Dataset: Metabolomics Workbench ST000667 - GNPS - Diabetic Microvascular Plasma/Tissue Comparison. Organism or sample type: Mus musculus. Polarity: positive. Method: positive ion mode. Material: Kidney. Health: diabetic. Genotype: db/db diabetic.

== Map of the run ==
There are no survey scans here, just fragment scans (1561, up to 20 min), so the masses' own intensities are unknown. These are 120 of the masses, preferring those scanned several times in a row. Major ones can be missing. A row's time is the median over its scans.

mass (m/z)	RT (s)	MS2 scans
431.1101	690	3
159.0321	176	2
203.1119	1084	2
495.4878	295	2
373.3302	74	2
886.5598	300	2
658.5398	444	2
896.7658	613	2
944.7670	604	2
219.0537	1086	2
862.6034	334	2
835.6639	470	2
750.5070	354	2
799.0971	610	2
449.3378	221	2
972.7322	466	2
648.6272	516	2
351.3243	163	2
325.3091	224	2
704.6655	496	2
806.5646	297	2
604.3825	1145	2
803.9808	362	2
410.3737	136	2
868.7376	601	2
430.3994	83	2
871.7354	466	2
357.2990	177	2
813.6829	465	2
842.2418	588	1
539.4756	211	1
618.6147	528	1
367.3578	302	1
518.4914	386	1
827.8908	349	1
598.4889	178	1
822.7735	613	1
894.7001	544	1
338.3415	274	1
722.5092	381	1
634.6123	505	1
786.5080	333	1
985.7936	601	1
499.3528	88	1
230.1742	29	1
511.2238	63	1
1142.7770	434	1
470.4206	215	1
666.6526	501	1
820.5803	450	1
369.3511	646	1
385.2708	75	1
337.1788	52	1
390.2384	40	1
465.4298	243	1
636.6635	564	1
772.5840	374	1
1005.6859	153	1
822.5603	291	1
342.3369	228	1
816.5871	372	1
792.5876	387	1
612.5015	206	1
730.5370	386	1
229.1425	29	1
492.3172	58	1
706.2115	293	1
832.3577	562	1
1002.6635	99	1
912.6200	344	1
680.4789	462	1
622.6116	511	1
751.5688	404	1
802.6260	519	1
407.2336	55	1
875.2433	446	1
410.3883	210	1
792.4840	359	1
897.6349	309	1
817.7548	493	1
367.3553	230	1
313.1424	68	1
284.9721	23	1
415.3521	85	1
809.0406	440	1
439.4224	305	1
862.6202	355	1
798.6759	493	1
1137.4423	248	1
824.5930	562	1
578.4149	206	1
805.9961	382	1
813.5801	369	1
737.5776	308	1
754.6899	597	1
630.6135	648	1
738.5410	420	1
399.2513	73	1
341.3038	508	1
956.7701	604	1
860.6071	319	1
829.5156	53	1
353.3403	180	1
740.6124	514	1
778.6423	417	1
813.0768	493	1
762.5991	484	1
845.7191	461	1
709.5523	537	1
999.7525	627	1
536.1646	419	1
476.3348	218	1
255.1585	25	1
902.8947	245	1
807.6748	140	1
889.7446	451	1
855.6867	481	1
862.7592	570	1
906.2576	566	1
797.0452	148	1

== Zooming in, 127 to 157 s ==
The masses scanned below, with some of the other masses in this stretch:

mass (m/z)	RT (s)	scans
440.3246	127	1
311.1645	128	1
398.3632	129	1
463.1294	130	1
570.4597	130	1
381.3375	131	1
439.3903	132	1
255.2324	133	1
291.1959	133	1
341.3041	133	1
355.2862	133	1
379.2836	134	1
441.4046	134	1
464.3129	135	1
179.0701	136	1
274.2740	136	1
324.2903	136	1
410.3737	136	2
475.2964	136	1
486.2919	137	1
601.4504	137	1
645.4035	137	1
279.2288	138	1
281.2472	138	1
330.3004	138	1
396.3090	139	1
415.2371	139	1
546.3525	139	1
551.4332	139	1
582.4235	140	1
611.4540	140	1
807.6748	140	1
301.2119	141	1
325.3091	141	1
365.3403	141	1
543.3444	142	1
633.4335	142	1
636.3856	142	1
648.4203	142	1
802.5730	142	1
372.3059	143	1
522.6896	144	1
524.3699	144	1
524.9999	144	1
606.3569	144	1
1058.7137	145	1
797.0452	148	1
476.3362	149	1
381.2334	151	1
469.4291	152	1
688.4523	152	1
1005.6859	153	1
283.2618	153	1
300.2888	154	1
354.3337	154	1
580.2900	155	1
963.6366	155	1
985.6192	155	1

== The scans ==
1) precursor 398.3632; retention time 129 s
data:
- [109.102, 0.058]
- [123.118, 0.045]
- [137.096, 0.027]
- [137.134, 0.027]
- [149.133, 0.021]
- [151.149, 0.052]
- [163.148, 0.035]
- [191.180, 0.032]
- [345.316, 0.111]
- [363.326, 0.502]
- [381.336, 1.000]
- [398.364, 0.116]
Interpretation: C24H48NO3+; most likely C24H44O3 as [M+NH4]+. No structure assigned.
Structure candidates for C24H44O3 [M+NH4]+, most likely first: O=C1CCCCCCCCCCCCCCCCCCC(=O)OCCCC1 (in silico): 7%; something else: 93%

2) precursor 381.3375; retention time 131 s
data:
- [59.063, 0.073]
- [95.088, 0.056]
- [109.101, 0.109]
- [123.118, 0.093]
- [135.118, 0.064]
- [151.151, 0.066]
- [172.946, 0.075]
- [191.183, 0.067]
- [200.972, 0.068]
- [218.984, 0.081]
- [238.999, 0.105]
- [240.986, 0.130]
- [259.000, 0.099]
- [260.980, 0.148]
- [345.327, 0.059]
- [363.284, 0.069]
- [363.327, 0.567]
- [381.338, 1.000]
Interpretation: Appears at about the same time as scan 1, and the two masses fit one molecule, C24H44O3, as [M+NH4]+ there and [M+H]+ here. So this ion is probably C24H45O3+.

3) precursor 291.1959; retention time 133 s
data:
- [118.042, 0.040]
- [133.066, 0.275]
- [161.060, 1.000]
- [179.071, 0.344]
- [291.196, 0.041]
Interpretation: C18H26O3, seen as [M+H]+. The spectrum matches Octinoxate, CCCCC(CC)COC(=O)C=Cc1ccc(OC)cc1 (MSI level 2).

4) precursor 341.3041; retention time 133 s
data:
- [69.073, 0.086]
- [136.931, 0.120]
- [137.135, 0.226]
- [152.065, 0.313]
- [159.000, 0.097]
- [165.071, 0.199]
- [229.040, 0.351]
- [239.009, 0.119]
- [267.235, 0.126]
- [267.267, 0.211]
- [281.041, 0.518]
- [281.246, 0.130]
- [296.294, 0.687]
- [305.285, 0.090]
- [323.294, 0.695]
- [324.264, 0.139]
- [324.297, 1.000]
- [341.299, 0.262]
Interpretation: Tentative composition C21H41O3+.

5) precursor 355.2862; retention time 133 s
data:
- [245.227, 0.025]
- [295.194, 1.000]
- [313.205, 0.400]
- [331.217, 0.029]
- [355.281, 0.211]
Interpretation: Tentative composition C21H39O4+. A better scan would help confirm this. Some main peaks are unassigned, so the spectrum may be mixed.

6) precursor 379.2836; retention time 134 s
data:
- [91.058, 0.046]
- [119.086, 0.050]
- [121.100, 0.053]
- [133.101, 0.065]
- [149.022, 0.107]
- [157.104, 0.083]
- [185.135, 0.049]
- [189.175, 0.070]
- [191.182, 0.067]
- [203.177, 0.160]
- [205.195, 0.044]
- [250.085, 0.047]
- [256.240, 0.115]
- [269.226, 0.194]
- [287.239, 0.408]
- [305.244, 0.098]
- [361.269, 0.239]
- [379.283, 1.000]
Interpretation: A weak lead: MG 20:4, C23H38O4, [M+H]+.

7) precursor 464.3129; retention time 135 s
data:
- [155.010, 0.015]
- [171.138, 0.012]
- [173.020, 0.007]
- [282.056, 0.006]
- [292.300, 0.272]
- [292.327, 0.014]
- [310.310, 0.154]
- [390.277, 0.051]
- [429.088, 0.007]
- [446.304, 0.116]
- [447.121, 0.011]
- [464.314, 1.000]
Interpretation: Lipid LPE O-18:2 (C23H46NO6P, [M+H]+); chains and positions are not fixed.

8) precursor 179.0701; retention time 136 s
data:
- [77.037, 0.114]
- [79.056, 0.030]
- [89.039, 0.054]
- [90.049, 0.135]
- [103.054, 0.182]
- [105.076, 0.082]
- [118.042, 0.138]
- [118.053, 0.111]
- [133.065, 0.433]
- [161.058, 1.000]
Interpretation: Composition C10H11O3+; not identified further. This ion alone may not settle the call.

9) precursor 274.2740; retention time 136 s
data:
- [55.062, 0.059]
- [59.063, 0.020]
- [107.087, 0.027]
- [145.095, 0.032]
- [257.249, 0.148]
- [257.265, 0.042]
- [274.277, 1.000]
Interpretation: Composition C16H36NO2+; not identified further.

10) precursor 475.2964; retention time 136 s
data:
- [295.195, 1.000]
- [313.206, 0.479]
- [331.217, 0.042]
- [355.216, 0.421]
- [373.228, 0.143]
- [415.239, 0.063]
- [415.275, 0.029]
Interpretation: Ranked ion formulas (unconfirmed): C30H39N2O3+, score 0.11.

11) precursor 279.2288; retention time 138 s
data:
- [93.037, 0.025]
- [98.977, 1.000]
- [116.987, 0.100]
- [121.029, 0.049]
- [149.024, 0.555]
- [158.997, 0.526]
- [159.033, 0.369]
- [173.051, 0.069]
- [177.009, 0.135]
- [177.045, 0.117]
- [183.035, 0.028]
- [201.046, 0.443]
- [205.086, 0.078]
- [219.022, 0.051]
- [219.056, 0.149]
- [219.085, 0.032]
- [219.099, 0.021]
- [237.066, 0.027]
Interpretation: Composition C16H32NaO2+; not identified further. This ion alone may not settle the call. Some main peaks are unassigned, so the spectrum may be mixed.

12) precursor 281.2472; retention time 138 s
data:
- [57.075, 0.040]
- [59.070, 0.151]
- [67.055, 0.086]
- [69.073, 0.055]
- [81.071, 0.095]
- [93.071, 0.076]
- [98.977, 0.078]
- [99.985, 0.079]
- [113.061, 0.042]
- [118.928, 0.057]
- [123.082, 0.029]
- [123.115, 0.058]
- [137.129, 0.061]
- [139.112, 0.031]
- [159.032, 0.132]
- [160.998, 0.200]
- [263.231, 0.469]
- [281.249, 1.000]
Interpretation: Tentative composition C18H33O2+.

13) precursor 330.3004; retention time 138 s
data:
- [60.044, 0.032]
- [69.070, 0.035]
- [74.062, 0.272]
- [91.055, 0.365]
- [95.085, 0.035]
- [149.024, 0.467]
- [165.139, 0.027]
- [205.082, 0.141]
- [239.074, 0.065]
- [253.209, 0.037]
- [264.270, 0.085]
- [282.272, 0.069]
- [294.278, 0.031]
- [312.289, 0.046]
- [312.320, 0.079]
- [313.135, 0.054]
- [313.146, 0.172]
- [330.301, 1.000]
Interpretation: Composition C19H40NO3+; not identified further.

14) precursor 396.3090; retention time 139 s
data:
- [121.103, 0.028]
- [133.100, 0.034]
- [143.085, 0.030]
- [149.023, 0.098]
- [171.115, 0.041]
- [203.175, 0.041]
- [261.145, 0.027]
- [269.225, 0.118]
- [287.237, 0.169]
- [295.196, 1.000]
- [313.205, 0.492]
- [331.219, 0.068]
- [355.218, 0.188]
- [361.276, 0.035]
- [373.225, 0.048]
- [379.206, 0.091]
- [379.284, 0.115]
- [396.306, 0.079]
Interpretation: Composition C23H42NO4+; not identified further. A better scan would help confirm this. Some main peaks are unassigned, so the spectrum may be mixed.

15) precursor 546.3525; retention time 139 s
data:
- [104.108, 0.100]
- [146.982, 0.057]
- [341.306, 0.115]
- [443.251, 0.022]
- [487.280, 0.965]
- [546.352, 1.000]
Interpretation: C26H54NO7P, seen as [M+Na]+: LPC 18:0.

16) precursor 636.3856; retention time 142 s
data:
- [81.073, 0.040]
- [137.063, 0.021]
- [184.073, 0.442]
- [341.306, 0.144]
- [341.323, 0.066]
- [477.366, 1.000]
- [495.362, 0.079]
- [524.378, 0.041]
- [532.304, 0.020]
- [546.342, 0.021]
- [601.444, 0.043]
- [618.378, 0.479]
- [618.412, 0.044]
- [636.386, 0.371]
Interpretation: Ranked ion formulas (unconfirmed): C38H54NO7+, score 0.62; C36H55NNaO7+, score 0.37. Mass differences fit H2O to 618.378.

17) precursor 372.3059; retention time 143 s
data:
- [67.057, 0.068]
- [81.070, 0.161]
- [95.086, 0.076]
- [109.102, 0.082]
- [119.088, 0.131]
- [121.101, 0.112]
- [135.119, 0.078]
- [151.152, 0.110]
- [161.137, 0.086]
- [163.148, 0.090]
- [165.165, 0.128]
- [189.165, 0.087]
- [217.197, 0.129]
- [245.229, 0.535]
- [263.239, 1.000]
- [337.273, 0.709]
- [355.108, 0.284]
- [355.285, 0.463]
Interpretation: Tentative composition C21H42NO4+.

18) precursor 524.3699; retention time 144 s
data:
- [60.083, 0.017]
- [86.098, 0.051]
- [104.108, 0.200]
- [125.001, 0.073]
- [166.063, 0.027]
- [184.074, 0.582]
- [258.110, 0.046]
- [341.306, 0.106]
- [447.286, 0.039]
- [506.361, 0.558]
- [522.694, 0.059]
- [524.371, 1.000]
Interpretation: Elutes with scan 15, and the two masses fit one molecule, C26H54NO7P, as [M+Na]+ there and [M+H]+ here. lysophosphatidylcholine; LPC 18:0; C26H54NO7P; [M+H]+.

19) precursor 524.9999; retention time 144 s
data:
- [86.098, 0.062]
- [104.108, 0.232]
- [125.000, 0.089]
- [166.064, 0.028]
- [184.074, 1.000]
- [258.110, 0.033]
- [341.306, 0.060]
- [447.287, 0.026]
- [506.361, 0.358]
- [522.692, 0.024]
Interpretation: Fragments with one fitting formula: 104.108 C5H14NO+, 86.098 C5H12N+.

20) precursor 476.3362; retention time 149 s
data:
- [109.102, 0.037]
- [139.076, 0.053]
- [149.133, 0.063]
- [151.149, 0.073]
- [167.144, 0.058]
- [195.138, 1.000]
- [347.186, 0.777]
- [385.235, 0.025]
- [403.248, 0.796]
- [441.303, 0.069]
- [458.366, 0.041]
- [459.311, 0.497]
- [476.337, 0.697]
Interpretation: C28H46NO5+; most likely C28H42O5 as [M+NH4]+. No structure assigned.

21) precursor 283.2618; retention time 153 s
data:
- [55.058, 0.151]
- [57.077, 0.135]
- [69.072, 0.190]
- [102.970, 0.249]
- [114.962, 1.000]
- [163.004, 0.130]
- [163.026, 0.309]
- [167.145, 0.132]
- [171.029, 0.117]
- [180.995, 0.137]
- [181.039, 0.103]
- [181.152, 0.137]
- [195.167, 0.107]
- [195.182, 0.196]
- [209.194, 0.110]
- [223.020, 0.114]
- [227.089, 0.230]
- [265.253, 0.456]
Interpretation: Mass differences fit H2O to 265.253.

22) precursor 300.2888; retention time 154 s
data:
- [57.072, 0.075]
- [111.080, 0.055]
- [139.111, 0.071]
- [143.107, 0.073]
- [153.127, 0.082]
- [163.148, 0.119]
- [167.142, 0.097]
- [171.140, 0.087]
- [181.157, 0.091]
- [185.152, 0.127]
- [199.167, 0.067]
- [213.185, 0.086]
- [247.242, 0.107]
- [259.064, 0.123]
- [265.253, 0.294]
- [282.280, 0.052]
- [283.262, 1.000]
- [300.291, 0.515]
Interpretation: Composition C18H38NO2+; not identified further.

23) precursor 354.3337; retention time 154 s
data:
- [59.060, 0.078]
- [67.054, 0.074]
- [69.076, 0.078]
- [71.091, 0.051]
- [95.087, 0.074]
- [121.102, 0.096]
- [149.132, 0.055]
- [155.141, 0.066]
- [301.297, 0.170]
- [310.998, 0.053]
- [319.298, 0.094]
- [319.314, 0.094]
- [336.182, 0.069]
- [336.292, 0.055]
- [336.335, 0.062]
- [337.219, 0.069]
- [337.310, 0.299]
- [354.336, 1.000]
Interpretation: Composition C22H44NO2+; not identified further. A better scan would help confirm this.

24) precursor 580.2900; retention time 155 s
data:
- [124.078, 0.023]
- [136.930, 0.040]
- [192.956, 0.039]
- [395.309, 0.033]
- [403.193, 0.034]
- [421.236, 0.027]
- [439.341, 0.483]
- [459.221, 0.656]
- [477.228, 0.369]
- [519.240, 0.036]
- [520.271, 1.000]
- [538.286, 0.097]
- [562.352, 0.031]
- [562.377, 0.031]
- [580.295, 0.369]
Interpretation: Ranked ion formulas (unconfirmed): C28H47NNaO8S+, score 0.14. Mass differences fit C2H4O2 to 520.271.

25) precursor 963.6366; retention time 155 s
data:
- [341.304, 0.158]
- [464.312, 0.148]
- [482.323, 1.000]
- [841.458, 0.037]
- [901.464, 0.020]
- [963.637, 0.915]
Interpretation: Composition C46H97N2O14P2+; not identified further. Class: Glycerophospholipids.

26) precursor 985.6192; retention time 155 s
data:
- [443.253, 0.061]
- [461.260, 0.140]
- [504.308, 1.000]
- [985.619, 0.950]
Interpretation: Tentative composition C46H96N2NaO14P2+.

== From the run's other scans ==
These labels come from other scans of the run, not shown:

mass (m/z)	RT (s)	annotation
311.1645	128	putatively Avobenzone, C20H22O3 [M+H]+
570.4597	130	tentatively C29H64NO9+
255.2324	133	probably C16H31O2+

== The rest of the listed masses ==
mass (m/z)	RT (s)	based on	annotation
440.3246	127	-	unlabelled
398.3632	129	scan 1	probably C24H44O3 [M+NH4]+
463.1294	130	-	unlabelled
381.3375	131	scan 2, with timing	probably [M+H]+ of the molecule that gives 398.3632 (C24H44O3)
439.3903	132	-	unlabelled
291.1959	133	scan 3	putatively Octinoxate, C18H26O3 [M+H]+, usually a lab contaminant
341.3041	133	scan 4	tentatively C21H41O3+
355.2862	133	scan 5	tentatively C21H39O4+ (the spectrum may be mixed)
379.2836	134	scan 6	tentatively MG 20:4, C23H38O4 [M+H]+
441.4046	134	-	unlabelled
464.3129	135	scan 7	LPE O-18:2, C23H46NO6P [M+H]+
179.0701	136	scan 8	probably C10H11O3+
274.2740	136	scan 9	C16H36NO2+
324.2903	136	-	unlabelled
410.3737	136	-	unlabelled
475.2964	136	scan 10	unlabelled
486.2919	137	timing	probably [M+Na]+ of the molecule that gives 464.3129 (LPE O-18:2)
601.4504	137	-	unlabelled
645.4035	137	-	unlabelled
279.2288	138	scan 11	probably C16H32NaO2+ (the spectrum may be mixed)
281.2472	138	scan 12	tentatively C18H33O2+
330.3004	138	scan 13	probably C19H40NO3+
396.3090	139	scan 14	probably C23H42NO4+ (the spectrum may be mixed)
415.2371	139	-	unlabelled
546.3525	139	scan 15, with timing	probably [M+Na]+ of the molecule that gives 524.3699 (LPC 18:0)
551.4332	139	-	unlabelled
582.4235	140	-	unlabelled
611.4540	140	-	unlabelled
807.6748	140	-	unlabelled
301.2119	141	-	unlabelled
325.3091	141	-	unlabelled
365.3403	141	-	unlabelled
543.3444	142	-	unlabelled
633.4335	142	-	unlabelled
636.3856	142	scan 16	unlabelled
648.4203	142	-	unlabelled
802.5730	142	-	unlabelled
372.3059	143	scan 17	tentatively C21H42NO4+
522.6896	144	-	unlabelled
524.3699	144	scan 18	LPC 18:0, C26H54NO7P [M+H]+
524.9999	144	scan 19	unlabelled
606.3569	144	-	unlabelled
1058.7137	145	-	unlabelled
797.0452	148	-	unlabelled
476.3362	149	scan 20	probably C28H42O5 [M+NH4]+
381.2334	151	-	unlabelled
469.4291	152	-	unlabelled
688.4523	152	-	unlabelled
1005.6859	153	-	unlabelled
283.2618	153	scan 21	unlabelled
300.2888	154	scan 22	C18H38NO2+
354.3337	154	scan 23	probably C22H44NO2+
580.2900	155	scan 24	unlabelled
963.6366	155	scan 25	C46H97N2O14P2+
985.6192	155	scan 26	tentatively C46H96N2NaO14P2+

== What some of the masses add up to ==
- At 129 s, 2 masses probably come from one molecule, C24H44O3: 398.3632 [M+NH4]+ and 381.3375 [M+H]+.
- At 135 s, 2 masses probably come from one molecule, LPE O-18:2 (C23H46NO6P): 464.3129 [M+H]+ and 486.2919 [M+Na]+.
- At 144 s, 2 masses probably come from one molecule, LPC 18:0 (C26H54NO7P): 524.3699 [M+H]+ and 546.3525 [M+Na]+.